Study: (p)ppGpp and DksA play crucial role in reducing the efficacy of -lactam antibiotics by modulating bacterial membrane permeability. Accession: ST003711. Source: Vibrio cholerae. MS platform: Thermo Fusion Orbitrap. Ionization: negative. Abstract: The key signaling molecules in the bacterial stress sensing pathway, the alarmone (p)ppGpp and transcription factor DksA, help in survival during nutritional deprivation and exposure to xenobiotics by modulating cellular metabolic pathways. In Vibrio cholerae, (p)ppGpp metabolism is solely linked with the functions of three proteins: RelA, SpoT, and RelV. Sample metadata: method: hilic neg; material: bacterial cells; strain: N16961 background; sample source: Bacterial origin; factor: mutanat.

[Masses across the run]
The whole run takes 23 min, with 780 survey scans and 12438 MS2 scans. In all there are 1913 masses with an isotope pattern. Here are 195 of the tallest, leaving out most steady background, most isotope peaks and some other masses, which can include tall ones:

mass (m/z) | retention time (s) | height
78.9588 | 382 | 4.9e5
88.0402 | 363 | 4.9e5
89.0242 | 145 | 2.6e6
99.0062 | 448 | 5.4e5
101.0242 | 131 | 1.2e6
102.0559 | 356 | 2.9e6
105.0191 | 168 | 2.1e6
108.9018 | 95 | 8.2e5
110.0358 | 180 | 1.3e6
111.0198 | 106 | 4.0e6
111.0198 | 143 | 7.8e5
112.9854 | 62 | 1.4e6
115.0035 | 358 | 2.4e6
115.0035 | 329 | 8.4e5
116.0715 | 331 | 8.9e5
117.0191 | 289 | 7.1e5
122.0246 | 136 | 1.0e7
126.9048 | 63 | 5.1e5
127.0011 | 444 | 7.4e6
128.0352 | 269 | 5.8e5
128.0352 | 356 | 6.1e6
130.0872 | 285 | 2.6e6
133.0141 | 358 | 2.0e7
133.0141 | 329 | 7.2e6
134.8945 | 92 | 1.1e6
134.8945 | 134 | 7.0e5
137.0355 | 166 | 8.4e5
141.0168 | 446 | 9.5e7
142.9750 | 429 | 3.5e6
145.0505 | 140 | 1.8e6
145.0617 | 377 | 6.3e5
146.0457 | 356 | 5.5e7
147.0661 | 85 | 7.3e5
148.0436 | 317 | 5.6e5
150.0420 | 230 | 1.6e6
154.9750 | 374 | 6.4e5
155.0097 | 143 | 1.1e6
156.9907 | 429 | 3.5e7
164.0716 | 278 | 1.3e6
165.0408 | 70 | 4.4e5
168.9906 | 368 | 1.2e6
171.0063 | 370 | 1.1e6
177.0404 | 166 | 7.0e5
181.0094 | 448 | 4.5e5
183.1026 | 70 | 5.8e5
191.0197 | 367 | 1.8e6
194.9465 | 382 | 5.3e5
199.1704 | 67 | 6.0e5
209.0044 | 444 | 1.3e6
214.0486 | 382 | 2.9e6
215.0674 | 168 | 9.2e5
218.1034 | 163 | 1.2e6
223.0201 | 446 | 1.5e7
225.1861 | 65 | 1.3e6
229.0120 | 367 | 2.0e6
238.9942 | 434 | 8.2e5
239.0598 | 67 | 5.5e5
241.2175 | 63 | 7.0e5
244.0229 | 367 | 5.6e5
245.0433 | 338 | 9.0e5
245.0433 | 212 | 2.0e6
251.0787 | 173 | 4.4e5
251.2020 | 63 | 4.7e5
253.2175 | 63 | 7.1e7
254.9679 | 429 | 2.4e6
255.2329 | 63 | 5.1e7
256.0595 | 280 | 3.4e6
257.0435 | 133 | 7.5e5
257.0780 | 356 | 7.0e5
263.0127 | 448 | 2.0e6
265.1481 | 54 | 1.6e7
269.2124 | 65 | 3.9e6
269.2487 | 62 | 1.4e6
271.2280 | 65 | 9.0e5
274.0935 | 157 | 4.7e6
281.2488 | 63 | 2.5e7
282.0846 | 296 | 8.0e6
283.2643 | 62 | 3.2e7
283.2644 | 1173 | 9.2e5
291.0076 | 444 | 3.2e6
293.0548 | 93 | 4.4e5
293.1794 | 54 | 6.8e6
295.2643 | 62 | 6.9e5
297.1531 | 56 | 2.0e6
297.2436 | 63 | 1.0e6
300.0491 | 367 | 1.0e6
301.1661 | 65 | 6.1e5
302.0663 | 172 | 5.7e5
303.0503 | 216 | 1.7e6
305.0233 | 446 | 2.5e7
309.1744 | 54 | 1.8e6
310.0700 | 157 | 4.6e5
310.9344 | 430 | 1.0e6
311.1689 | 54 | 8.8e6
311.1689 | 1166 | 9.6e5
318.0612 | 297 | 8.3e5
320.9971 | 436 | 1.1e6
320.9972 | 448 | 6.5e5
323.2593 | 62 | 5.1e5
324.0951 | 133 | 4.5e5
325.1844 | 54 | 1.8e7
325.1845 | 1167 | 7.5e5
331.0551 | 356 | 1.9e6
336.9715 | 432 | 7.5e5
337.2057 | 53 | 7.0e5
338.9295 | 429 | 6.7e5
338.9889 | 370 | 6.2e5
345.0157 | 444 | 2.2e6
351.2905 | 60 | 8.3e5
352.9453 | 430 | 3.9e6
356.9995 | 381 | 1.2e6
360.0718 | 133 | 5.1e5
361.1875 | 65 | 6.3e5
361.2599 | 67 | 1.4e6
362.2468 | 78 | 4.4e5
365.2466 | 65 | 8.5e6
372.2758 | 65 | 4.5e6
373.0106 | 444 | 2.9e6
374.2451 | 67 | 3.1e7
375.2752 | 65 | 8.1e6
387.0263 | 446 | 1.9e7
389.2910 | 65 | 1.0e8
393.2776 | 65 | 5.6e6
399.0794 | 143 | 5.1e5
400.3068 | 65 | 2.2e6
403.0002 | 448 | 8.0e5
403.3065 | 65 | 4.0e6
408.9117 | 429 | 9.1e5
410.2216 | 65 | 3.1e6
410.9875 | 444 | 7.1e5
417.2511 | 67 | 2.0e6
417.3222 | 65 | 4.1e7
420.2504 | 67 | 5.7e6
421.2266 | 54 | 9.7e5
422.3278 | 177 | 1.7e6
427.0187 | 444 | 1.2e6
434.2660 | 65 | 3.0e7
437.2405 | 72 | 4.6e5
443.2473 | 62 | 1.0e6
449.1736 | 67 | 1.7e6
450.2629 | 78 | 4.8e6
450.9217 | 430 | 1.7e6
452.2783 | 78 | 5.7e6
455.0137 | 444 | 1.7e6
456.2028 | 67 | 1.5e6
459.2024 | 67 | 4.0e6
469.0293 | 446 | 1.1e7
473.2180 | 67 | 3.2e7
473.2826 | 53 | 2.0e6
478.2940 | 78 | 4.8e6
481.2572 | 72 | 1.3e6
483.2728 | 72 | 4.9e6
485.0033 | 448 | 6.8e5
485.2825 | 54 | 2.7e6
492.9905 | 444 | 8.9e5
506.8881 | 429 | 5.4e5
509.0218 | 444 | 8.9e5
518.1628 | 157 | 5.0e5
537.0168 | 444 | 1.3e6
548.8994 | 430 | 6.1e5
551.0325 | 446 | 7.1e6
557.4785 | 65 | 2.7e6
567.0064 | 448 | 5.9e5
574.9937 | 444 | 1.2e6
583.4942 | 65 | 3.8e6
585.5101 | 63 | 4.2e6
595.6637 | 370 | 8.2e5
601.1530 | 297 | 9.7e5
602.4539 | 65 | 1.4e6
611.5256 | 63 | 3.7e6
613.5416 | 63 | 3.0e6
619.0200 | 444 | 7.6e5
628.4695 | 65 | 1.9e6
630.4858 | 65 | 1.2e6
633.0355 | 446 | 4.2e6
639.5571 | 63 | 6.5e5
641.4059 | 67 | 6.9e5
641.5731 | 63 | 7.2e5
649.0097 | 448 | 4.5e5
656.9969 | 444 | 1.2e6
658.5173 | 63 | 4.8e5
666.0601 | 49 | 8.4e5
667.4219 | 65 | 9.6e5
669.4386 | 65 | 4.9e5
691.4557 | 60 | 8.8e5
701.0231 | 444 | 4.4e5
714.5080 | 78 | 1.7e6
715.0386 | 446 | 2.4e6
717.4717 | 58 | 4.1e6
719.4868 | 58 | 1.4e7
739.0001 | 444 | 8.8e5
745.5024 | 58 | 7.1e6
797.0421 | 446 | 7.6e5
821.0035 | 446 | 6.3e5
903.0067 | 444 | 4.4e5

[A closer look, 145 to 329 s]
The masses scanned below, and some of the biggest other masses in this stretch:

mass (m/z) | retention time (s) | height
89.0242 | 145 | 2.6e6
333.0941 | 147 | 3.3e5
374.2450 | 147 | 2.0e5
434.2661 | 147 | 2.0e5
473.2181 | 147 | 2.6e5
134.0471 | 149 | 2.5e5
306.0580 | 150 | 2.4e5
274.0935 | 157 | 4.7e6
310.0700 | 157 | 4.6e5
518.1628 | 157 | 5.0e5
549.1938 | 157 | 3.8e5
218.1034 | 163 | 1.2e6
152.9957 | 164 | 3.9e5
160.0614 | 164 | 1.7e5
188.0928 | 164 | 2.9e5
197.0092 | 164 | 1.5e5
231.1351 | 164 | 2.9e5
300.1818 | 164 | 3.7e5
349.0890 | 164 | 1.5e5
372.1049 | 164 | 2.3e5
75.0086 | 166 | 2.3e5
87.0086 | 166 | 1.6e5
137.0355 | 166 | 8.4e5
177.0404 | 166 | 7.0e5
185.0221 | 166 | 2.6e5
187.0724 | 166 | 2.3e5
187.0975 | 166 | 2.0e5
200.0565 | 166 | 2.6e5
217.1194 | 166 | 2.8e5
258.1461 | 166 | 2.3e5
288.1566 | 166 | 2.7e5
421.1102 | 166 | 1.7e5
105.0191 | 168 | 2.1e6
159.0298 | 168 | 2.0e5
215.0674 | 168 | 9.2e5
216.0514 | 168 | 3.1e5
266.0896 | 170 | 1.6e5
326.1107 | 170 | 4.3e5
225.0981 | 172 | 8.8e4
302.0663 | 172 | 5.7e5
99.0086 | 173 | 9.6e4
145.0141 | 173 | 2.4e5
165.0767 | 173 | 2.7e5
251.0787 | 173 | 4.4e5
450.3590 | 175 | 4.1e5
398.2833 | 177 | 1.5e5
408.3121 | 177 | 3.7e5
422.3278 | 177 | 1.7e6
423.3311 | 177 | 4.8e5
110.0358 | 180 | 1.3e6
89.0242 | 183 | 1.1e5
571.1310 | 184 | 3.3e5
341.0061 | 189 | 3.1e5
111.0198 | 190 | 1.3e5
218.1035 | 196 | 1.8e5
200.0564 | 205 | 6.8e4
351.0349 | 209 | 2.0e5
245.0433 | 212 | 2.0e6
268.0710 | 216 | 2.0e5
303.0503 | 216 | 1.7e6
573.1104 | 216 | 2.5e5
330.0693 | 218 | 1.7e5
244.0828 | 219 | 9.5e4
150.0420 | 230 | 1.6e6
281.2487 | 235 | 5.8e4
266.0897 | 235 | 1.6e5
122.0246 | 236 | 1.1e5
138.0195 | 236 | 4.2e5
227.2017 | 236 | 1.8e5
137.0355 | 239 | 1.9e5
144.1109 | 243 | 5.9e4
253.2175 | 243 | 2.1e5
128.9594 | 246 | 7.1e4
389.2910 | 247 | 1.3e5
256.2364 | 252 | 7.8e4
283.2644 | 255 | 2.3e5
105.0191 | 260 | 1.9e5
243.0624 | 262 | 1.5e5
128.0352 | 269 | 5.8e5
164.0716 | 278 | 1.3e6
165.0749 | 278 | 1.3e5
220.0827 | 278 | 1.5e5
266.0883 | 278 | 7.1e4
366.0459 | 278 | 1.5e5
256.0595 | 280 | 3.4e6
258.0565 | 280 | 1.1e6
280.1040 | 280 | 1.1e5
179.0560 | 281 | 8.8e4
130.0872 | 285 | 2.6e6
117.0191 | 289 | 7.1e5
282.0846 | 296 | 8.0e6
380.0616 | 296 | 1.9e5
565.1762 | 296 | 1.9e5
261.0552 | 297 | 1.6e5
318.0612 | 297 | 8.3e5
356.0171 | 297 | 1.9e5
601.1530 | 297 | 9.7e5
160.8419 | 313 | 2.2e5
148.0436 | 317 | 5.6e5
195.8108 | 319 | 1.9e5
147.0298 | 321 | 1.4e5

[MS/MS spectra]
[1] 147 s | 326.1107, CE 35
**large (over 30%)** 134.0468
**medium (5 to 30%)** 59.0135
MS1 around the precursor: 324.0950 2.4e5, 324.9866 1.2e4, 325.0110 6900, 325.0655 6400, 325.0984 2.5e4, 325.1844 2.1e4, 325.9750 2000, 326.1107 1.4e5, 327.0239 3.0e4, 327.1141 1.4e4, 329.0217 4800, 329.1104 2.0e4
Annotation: [M+CH3COO]- of C10H13N5O4, probably Adenosine, Nc1ncnc2c1ncn2C1OC(CO)C(O)C1O. Likely class: Purine nucleosides.
Peak assignments:
  134.0468 = C5H4N5- deprotonated adenine
  59.0135 = C2H3O2-
Chance of each structure for C10H13N5O4 [M+CH3COO]-:
  0.72 Adenosine, Nc1ncnc2c1ncn2C1OC(CO)C(O)C1O
  0.28 not listed

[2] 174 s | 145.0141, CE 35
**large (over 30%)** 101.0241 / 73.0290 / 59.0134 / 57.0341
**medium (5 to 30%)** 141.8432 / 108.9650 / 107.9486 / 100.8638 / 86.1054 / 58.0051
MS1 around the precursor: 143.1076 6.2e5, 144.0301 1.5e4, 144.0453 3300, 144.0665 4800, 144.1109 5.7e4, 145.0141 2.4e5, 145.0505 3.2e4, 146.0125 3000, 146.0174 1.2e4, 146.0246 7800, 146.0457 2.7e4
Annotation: The ion is C5H5O5-. A better scan would help confirm this.
Peak assignments:
  101.0241 = C4H5O3- (CO2 lost)
  73.0290 = C3H5O2- (C2O3 lost)
  59.0134 = C2H3O2- (C3H2O3 lost)
  57.0341 = C3H5O- (C2O4 lost)

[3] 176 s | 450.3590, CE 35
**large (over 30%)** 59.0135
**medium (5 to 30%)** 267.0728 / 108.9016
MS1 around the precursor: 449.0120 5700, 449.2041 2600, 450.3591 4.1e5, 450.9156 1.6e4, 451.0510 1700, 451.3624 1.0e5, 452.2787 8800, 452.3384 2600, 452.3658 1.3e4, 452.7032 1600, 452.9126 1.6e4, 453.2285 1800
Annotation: Best ion formula, uncertain: C27H48NO4-.
Peak assignments:
  59.0135 = C2H3O2-

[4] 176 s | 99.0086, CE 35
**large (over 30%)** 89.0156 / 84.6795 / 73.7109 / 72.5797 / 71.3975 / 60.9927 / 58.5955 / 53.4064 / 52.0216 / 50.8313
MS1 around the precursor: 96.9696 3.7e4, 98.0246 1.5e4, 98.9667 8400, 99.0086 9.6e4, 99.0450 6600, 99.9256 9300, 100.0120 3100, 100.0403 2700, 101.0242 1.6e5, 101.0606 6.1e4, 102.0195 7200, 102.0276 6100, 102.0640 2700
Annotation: Best ion formula, uncertain: C4H3O3-. Much of the strong signal is not assigned to this ion.

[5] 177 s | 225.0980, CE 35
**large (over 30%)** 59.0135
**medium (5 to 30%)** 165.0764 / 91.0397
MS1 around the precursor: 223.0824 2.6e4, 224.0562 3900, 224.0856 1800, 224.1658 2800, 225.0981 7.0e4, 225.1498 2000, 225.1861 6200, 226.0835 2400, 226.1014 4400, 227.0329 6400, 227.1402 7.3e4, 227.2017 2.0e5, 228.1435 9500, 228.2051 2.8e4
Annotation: The ion is C8H17O7-.
Peak assignments:
  165.0764 = C6H13O5- (C2H4O2 lost)
  91.0397 = C3H7O3-
  59.0135 = C2H3O2-

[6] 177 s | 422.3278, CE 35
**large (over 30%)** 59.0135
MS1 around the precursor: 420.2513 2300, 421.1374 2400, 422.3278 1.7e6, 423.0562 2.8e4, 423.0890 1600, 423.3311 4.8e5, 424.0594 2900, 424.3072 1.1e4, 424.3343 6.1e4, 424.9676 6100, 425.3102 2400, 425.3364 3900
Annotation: Best ion formula, uncertain: C25H44NO4-. A better scan would help confirm this.
Peak assignments:
  59.0135 = C2H3O2-

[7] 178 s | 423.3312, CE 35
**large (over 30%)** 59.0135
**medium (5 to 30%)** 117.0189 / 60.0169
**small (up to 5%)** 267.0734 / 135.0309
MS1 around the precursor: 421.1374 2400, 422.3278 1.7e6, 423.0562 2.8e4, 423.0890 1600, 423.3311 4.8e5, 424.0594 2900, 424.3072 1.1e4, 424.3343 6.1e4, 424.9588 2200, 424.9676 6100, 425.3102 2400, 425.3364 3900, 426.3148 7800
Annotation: Best ion formula, uncertain: C25H44NO4-. The selected precursor is its M+1 isotope peak.

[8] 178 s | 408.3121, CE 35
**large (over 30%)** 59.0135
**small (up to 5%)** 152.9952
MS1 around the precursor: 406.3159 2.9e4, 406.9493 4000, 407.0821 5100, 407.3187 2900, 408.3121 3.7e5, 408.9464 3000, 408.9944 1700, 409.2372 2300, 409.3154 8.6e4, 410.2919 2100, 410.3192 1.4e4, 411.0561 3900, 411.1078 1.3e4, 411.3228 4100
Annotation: Appears at about the same time as scan 6, and the two masses fit one molecule, C23H41NO2, as [M+CH3COO]- there and [M+HCOO]- here. That would make the ion C24H42NO4-.
Peak assignments:
  59.0135 = C2H3O2-

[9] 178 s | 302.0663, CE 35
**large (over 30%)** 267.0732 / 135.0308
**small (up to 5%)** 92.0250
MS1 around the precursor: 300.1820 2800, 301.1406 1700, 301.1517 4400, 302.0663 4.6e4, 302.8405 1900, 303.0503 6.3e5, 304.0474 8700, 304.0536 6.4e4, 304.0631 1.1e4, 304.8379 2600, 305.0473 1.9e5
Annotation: This mass peaks at the same time as that of scan 1, and together they fit one molecule, C10H13N5O4, as [M+CH3COO]- there and [M+Cl]- here. The ion is then C10H13ClN5O4-.
Peak assignments:
  135.0308 = C5H3N4O-
Chance of each structure for C10H13N5O4 [M+Cl]-:
  0.15 NC1C(O)C(CO)OC1n1cnc2c(=O)[nH]cnc21
  0.07 NC1C(CO)OC(n2cnc3c(=O)[nH]cnc32)C1O
  0.03 NC1C(O)C(CO)OC1n1cnc2cnc(=O)[nH]c21
  0.75 not listed

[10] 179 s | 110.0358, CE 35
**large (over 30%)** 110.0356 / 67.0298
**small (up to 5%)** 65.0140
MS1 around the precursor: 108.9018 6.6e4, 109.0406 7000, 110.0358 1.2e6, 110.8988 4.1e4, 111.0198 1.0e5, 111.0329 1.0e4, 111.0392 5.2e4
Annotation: C4H4N3O-; most likely C4H5N3O as [M-H]-. No structure assigned.
Peak assignments:
  110.0356 = C4H4N3O- precursor
  67.0298 = C3H3N2- (HNCO lost)
Chance of each structure for C4H5N3O [M-H]-:
  0.15 Cytosine, N=c1ccnc(O)[nH]1
  0.08 Isocytosine, Nc1nc(=O)cc[nH]1
  0.77 not listed

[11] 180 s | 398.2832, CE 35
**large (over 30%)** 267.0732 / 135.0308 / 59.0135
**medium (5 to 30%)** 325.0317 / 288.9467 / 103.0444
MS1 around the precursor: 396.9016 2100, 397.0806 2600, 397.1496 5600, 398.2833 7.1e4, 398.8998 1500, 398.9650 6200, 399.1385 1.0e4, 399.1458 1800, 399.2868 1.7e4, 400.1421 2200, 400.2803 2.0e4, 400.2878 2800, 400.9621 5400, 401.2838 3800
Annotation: Comes out with scan 6, and together they fit one molecule, C23H41NO2, as [M+CH3COO]- there and [M+Cl]- here. From this scan alone: No confident match or formula.

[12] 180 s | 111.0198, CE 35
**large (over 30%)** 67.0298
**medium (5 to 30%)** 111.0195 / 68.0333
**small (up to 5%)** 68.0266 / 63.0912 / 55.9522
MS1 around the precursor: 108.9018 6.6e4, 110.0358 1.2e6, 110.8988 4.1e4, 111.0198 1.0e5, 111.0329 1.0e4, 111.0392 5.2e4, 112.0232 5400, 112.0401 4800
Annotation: The ion is C4H3N2O2-. A better scan would help confirm this. The spectrum may be mixed.
Peak assignments:
  111.0195 = C4H3N2O2- precursor
  67.0298 = C3H3N2- (CO2 lost)

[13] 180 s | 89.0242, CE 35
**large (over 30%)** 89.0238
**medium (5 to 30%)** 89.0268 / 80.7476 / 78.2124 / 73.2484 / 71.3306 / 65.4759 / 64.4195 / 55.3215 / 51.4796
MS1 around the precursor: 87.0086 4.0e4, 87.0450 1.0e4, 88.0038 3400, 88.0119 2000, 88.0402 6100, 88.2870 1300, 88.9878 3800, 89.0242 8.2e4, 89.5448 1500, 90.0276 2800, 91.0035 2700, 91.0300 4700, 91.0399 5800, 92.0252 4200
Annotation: The ion is C3H5O3-. A better scan would help confirm this. Much of the strong signal is not assigned to this ion.

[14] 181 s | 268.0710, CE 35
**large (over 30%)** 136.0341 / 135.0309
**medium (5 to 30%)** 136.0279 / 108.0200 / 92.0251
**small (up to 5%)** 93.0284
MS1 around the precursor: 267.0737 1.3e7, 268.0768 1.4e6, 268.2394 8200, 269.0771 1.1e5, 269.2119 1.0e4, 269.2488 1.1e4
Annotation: Unassigned. The spectrum may be mixed.

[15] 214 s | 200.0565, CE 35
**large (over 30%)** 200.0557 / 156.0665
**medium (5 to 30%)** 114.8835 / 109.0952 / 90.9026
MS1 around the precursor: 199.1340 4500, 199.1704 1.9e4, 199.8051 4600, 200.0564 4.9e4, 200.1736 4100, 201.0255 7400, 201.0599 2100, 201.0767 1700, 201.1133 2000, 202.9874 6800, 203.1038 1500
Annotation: The ion is C8H10NO5-.
Peak assignments:
  200.0557 = C8H10NO5- precursor
  156.0665 = C7H10NO3- (CO2 lost)
Chance of each structure for C8H11NO5 [M-H]-:
  0.05 4-hydroxy-2-azabicyclo[3.1.1]heptane-2,3-dicarboxylic acid, O=C(O)C1C(O)C2CC(C2)N1C(=O)O
  0.04 5-hydroxy-2-azabicyclo[2.2.1]heptane-2,3-dicarboxylic acid, O=C(O)C1C2CC(CC2O)N1C(=O)O
  0.04 1-(1-carboxyethyl)-5-oxopyrrolidine-2-carboxylic acid, CC(C(=O)O)N1C(=O)CCC1C(=O)O
  0.87 not listed

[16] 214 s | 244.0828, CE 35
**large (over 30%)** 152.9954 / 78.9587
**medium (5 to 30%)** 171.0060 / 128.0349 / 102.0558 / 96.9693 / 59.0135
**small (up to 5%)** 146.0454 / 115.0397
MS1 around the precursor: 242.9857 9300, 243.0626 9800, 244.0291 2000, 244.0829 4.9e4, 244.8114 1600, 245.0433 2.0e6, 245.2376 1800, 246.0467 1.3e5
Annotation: Unknown.

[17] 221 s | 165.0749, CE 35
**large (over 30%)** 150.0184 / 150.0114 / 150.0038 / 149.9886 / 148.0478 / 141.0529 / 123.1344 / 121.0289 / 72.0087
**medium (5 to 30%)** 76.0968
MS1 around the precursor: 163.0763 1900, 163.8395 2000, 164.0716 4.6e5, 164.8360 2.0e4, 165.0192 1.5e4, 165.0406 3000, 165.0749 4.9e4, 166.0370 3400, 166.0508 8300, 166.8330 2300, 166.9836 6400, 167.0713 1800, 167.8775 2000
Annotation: Best ion formula, uncertain: C9H10NO2-. The selected precursor is its M+1 isotope peak.

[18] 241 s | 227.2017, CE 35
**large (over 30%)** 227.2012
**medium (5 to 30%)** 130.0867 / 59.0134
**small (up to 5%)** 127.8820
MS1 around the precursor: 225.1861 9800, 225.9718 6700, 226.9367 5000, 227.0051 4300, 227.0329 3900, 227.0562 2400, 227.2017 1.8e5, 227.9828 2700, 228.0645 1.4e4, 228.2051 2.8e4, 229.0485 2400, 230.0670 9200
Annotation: C14H27O2-; most likely C14H28O2 as [M-H]-. No structure assigned.

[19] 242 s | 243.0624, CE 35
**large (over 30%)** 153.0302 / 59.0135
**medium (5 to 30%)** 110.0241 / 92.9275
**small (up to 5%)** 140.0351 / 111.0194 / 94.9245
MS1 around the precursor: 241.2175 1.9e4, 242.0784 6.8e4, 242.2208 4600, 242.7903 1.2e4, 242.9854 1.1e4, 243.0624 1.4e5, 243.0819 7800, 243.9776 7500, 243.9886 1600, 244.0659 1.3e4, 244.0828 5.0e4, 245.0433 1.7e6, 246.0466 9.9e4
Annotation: [M-H]- of C9H12N2O6; best candidate, uncertain: Pseudouridine, O=c1[nH]cc(C2OC(CO)C(O)C2O)c(=O)[nH]1.
Peak assignments:
  153.0302 = C6H5N2O3- (C3H6O3 lost)
  111.0194 = C4H3N2O2-
  110.0241 = C5H4NO2-
  59.0135 = C2H3O2-
Chance of each structure for C9H12N2O6 [M-H]-:
  0.60 Pseudouridine, O=c1[nH]cc(C2OC(CO)C(O)C2O)c(=O)[nH]1
  0.04 O=c1cc(C2OC(CO)C(O)C2O)[nH]c(=O)[nH]1
  0.36 not listed

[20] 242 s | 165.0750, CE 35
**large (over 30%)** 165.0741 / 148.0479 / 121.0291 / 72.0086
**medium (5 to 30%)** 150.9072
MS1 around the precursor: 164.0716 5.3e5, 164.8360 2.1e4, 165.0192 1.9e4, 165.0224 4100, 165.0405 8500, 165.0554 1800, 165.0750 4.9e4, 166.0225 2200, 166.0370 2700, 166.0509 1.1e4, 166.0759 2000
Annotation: The ion is C9H10NO2-. The selected precursor is its M+1 isotope peak. The spectrum may be mixed.

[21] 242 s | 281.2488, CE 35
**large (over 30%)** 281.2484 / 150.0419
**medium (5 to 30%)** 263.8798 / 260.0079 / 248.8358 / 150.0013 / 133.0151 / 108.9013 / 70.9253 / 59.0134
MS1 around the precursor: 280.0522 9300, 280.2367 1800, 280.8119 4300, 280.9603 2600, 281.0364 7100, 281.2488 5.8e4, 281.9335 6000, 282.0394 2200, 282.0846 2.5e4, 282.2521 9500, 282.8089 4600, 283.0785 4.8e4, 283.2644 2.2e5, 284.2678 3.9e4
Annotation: Best ion formula, uncertain: C18H33O2-.

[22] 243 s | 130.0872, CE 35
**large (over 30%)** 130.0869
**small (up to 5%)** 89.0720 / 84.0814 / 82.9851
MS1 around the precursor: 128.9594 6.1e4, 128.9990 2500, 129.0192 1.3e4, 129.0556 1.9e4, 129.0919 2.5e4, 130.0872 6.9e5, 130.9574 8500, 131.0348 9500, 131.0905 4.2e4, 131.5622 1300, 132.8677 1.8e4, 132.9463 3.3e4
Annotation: The ion is C6H12NO2-.

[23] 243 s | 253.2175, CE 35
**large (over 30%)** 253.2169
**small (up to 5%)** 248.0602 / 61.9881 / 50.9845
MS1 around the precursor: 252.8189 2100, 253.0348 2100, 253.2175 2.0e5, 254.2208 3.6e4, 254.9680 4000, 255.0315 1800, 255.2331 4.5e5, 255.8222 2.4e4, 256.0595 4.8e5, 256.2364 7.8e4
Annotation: Best ion formula, uncertain: C16H29O2-.

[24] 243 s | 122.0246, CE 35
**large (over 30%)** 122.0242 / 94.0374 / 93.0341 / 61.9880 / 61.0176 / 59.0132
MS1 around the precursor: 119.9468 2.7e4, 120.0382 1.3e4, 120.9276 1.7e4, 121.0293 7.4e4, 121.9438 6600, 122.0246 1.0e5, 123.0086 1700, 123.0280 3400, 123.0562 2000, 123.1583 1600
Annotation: The ion is C6H4NO2-. A better scan would help confirm this.

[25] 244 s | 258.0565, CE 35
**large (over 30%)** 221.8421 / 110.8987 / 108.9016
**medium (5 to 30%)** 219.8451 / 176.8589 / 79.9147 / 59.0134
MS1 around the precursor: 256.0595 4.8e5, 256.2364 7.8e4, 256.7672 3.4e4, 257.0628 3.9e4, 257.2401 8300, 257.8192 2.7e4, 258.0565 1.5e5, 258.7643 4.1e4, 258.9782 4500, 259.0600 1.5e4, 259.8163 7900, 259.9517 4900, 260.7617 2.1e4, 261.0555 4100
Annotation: The ion is C8H15ClNO6-. The selected precursor is its M+2 isotope peak.

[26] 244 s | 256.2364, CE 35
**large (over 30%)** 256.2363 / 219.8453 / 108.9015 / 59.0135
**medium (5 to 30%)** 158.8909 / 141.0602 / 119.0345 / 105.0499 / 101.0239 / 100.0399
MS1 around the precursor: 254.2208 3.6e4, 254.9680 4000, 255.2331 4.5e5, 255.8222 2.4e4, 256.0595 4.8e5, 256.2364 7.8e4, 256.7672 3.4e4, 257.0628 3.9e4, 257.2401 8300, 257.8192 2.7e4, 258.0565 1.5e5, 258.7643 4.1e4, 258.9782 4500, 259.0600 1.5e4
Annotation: The ion is C16H31O2-. The selected precursor is its M+1 isotope peak. The spectrum may be mixed.

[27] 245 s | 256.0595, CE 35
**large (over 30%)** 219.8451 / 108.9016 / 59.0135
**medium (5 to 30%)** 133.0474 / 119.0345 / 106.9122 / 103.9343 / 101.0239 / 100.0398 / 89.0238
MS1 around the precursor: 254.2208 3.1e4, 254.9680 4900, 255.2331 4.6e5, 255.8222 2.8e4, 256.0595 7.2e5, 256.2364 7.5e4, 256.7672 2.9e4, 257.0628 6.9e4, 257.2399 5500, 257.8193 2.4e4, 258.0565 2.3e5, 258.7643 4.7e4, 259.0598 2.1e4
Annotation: C8H15ClNO6-; most likely C8H15NO6 as [M+Cl]-. No structure assigned.

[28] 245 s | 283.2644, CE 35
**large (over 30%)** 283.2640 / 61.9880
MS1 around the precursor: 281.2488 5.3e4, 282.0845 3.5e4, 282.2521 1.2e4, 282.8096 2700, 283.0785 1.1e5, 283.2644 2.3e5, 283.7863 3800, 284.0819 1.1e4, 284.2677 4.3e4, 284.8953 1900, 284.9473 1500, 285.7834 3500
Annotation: Best ion formula, uncertain: C18H35O2-. Much of the strong signal is not assigned to this ion.

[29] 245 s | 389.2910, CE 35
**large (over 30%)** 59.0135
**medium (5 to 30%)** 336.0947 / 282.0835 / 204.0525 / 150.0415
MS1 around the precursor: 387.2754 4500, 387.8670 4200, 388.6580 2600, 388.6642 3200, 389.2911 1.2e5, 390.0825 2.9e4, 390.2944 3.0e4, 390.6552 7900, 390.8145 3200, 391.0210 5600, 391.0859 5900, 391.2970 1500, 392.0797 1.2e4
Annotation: Best ion formula, uncertain: C21H41O6-.
Peak assignments:
  59.0135 = C2H3O2-

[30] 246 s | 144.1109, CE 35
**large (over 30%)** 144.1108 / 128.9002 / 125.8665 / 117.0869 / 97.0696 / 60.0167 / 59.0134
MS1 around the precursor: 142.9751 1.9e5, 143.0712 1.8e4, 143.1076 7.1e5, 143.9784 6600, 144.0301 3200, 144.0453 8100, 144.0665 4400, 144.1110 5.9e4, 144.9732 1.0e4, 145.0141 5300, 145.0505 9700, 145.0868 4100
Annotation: The ion is C8H15O2-. The selected precursor is its M+1 isotope peak.

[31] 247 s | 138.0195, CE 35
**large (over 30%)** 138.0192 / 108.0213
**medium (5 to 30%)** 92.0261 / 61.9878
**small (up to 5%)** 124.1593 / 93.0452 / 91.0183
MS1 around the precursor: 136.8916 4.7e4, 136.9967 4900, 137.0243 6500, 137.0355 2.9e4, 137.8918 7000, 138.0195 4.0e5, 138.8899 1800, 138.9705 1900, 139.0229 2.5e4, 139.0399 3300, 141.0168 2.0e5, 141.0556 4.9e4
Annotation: The ion is C6H4NO3-.

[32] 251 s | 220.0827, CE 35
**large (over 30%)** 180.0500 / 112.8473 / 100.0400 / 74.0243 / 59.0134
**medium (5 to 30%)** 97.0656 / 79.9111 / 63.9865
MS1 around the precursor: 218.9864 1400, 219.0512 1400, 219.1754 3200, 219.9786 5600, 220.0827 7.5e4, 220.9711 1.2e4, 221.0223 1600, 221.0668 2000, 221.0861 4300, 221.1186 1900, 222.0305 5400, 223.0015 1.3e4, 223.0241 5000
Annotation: Appears at about the same time as scan 27, and the two masses fit one molecule, C8H15NO6, as [M+Cl]- there and [M-H]- here. That would make the ion C8H14NO6-.
Peak assignments:
  180.0500 = C5H10NO6- (C3H4 lost)
  100.0400 = C4H6NO2-
  97.0656 = C6H9O-
  74.0243 = C2H4NO2-
  59.0134 = C2H3O2-
Chance of each structure for C8H15NO6 [M-H]-:
  0.29 N-acetylglucosamine, CC(=O)NC1C(O)OC(CO)C(O)C1O
  0.07 N-Acetyl-D-Mannosamine, CC(=O)NC(C=O)C(O)C(O)C(O)CO
  0.64 not listed

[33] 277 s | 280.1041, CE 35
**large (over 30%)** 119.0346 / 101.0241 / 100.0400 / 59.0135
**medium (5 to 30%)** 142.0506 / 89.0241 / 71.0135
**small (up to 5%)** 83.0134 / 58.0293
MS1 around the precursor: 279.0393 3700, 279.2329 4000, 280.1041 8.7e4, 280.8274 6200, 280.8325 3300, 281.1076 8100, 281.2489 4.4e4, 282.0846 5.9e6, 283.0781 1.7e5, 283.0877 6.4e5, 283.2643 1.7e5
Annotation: The ion is C10H18NO8-.
Peak assignments:
  142.0506 = C6H8NO3-
  119.0346 = C4H7O4-
  101.0241 = C4H5O3-
  100.0400 = C4H6NO2-
  89.0241 = C3H5O3-
  83.0134 = C4H3O2-
  71.0135 = C3H3O2-
  59.0135 = C2H3O2-
  58.0293 = C2H4NO-

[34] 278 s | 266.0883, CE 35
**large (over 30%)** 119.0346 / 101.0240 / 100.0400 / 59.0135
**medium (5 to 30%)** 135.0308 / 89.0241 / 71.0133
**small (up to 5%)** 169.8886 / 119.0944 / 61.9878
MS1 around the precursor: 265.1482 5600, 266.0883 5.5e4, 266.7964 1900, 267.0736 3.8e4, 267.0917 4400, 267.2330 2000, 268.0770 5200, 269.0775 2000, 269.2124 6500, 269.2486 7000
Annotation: This mass peaks at the same time as that of scan 27, and together they fit one molecule, C8H15NO6, as [M+Cl]- there and [M+HCOO]- here. [M+HCOO]- of N-acetylglucosamine (C8H15NO6); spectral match. CC(O)=NC1C(O)OC(CO)C(O)C1O Alternative with the same formula: N-Acetyl-D-Mannosamine (CC(=O)NC(C=O)C(O)C(O)C(O)CO). (Organic oxygen compounds / Organooxygen compounds).
Peak assignments:
  119.0346 = C4H7O4-
  101.0240 = C4H5O3-
  100.0400 = C4H6NO2-
  89.0241 = C3H5O3-
  71.0133 = C3H3O2-
  59.0135 = C2H3O2-

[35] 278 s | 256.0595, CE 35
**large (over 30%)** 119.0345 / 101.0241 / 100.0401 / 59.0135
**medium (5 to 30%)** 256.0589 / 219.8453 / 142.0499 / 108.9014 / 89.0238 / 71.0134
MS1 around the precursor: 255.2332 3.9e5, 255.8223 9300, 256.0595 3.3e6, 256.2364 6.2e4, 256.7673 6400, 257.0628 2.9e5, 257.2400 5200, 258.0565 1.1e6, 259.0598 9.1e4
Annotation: Appears at about the same time as scan 34, and the two masses fit one molecule, C8H15NO6, as [M+HCOO]- there and [M+Cl]- here. That would make the ion C8H15ClNO6-.
Peak assignments:
  256.0589 = C8H15ClNO6- precursor
  142.0499 = C6H8NO3-
  119.0345 = C4H7O4-
  101.0241 = C4H5O3-
  100.0401 = C4H6NO2-
  89.0238 = C3H5O3-
  71.0134 = C3H3O2-
  59.0135 = C2H3O2-

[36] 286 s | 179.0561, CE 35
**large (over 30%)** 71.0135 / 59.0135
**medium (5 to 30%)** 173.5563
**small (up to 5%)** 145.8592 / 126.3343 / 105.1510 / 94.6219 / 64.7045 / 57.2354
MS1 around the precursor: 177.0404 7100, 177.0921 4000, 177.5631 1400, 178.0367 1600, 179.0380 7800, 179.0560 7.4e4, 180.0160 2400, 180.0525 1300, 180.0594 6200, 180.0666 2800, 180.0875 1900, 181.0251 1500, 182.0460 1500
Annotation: The ion is C6H11O6-. May be an in-source fragment.
Peak assignments:
  71.0135 = C3H3O2-
  59.0135 = C2H3O2-

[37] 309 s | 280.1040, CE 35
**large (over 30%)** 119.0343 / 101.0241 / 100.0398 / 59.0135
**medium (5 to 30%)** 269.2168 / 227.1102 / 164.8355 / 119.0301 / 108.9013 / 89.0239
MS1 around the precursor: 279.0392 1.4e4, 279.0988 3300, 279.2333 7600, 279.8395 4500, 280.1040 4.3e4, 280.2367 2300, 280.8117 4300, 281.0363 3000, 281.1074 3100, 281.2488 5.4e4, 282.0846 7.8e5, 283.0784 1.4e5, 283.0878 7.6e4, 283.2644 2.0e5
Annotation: The ion is C10H18NO8-.
Peak assignments:
  119.0343 = C4H7O4-
  101.0241 = C4H5O3-
  100.0398 = C4H6NO2-
  89.0239 = C3H5O3-
  59.0135 = C2H3O2-

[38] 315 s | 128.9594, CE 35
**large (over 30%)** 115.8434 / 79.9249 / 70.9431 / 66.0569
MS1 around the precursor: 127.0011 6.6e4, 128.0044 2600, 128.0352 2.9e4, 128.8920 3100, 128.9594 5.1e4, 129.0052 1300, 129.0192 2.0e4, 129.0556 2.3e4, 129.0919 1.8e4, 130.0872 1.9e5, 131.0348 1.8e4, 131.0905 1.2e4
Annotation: Likely inorganic or metal-containing ion. The spectrum may be mixed.

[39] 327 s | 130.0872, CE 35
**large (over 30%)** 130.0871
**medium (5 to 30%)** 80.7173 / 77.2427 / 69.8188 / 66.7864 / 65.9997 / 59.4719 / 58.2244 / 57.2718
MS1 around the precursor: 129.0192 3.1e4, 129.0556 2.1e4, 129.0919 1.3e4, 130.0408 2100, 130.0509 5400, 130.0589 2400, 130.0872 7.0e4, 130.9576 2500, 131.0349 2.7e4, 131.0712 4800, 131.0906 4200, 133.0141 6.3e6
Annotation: Best ion formula, uncertain: C6H12NO2-. A better scan would help confirm this.

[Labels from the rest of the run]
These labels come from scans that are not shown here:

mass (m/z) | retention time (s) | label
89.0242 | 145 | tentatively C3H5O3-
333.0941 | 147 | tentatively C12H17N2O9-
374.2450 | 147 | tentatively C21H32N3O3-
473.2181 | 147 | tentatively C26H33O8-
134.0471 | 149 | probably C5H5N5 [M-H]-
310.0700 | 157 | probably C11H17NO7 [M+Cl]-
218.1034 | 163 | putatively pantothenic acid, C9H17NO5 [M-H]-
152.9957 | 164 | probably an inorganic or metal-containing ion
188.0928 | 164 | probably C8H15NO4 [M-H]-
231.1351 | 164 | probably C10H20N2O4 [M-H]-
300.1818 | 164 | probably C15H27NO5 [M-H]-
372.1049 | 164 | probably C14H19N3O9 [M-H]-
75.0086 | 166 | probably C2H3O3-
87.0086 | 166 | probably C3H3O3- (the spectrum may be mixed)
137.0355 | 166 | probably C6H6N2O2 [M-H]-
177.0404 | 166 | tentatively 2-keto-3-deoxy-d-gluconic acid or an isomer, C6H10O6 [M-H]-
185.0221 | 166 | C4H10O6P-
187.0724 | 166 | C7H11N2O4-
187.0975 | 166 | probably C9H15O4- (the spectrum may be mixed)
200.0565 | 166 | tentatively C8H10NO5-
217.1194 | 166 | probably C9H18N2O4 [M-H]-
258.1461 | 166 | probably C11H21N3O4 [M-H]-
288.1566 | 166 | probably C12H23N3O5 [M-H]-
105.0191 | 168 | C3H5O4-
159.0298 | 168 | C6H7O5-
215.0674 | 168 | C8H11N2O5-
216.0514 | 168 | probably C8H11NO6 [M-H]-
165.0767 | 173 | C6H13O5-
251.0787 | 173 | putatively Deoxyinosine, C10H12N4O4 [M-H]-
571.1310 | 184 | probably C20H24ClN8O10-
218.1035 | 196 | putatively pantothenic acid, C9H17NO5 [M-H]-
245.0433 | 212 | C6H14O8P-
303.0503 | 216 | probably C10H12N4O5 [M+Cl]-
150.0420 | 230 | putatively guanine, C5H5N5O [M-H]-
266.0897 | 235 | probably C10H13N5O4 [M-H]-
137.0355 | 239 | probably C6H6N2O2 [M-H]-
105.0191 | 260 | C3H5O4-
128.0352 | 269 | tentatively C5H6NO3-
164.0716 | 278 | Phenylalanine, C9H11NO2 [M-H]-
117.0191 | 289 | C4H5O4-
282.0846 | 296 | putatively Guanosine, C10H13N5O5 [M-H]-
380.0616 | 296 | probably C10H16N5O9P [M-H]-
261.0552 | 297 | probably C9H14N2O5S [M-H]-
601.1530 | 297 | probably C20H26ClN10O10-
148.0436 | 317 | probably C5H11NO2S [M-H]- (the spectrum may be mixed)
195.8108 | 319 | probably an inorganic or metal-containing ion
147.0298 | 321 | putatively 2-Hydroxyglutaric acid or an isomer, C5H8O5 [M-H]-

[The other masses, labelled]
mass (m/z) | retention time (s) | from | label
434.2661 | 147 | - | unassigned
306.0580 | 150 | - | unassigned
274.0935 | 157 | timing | probably [M-H]- of the molecule that gives 310.0700 (C11H17NO7)
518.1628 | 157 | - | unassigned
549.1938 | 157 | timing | probably [2M-H]- of the molecule that gives 310.0700 (C11H17NO7)
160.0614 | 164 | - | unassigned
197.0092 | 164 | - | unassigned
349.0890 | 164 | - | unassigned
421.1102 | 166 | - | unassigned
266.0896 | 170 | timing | probably [M-H]- of the molecule that gives 326.1107 (likely Adenosine)
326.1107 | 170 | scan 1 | likely Adenosine, C10H13N5O4 [M+CH3COO]-
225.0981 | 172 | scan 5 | C8H17O7-
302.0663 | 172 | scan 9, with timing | probably [M+Cl]- of the molecule that gives 326.1107 (likely Adenosine)
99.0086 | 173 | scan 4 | tentatively C4H3O3- (the spectrum may be mixed)
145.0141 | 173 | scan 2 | probably C5H5O5-
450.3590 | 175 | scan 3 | tentatively C27H48NO4-
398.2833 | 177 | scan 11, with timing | probably [M+Cl]- of the molecule that gives 422.3278 (tentatively C23H41NO2)
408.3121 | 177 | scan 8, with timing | probably [M+HCOO]- of the molecule that gives 422.3278 (tentatively C23H41NO2)
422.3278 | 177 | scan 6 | tentatively C25H44NO4-, which with 408.3121 and 398.2833 fits [M+CH3COO]- of C23H41NO2
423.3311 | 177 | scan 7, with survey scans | probably an isotope peak of 422.3278
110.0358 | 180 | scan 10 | probably C4H5N3O [M-H]-
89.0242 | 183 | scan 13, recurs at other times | probably C3H5O3- (the spectrum may be mixed) (perhaps background, or a peak's tail)
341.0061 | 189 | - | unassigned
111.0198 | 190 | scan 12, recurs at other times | probably C4H3N2O2- (the spectrum may be mixed) (perhaps background, or a peak's tail)
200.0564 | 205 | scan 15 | C8H10NO5-
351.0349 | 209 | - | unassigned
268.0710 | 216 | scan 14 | unassigned
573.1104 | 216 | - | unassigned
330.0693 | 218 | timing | probably [M+NO3]- of the molecule that gives 303.0503 (C10H12N4O5)
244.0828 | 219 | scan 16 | unassigned
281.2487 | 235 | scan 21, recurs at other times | tentatively C18H33O2- (perhaps background, or a peak's tail)
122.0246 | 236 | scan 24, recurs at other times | probably C6H4NO2- (perhaps background, or a peak's tail)
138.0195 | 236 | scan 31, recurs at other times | probably C6H4NO3- (perhaps background, or a peak's tail)
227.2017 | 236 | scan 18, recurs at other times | probably C14H28O2 [M-H]- (perhaps background, or a peak's tail)
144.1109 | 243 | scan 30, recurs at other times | perhaps an isotope peak of C8H15O2- (perhaps background, or a peak's tail)
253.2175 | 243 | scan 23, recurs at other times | tentatively C16H29O2- (perhaps background, or a peak's tail)
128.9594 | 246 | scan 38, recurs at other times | probably an inorganic or metal-containing ion (perhaps background, or a peak's tail)
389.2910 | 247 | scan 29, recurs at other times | tentatively C21H41O6- (perhaps background, or a peak's tail)
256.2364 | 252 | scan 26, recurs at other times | perhaps an isotope peak of C16H31O2- (perhaps background, or a peak's tail)
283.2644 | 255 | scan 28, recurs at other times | tentatively C18H35O2- (the spectrum may be mixed) (perhaps background, or a peak's tail)
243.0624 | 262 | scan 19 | tentatively Pseudouridine, C9H12N2O6 [M-H]-
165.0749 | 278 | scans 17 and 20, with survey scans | probably an isotope peak of 164.0716
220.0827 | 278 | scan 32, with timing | probably [M-H]- of the molecule that gives 266.0883 (putatively N-acetylglucosamine or an isomer)
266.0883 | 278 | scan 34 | putatively N-acetylglucosamine or an isomer, C8H15NO6 [M+HCOO]-
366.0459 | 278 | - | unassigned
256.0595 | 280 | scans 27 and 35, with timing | probably [M+Cl]- of the molecule that gives 266.0883 (putatively N-acetylglucosamine or an isomer)
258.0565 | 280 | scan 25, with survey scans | probably an isotope peak of 256.0595
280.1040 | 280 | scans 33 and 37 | C10H18NO8-
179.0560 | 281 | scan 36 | C6H11O6-
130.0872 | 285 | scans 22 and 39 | probably C6H12NO2-
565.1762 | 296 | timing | probably [2M-H]- of the molecule that gives 282.0846 (putatively Guanosine)
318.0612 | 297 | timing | probably [M+Cl]- of the molecule that gives 282.0846 (putatively Guanosine)
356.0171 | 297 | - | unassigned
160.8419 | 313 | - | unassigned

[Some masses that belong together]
- At 157 s, 3 masses probably come from one molecule, C11H17NO7: 310.0700 [M+Cl]-, 274.0935 [M-H]- and 549.1938 [2M-H]-.
- At 170 s, 3 masses probably come from one molecule, likely Adenosine (C10H13N5O4): 326.1107 [M+CH3COO]-, 266.0896 [M-H]- and 302.0663 [M+Cl]-.
- At 177 s, 3 masses probably come from one molecule, C23H41NO2: 422.3278 [M+CH3COO]-, 408.3121 [M+HCOO]- and 398.2833 [M+Cl]-.
- At 216 s, 2 masses probably come from one molecule, C10H12N4O5: 303.0503 [M+Cl]- and 330.0693 [M+NO3]-.
- At 278 s, 3 masses probably come from one molecule, putatively N-acetylglucosamine or an isomer (C8H15NO6): 266.0883 [M+HCOO]-, 220.0827 [M-H]- and 256.0595 [M+Cl]-.
- At 296 s, 3 masses probably come from one molecule, putatively Guanosine (C10H13N5O5): 282.0846 [M-H]-, 318.0612 [M+Cl]- and 565.1762 [2M-H]-.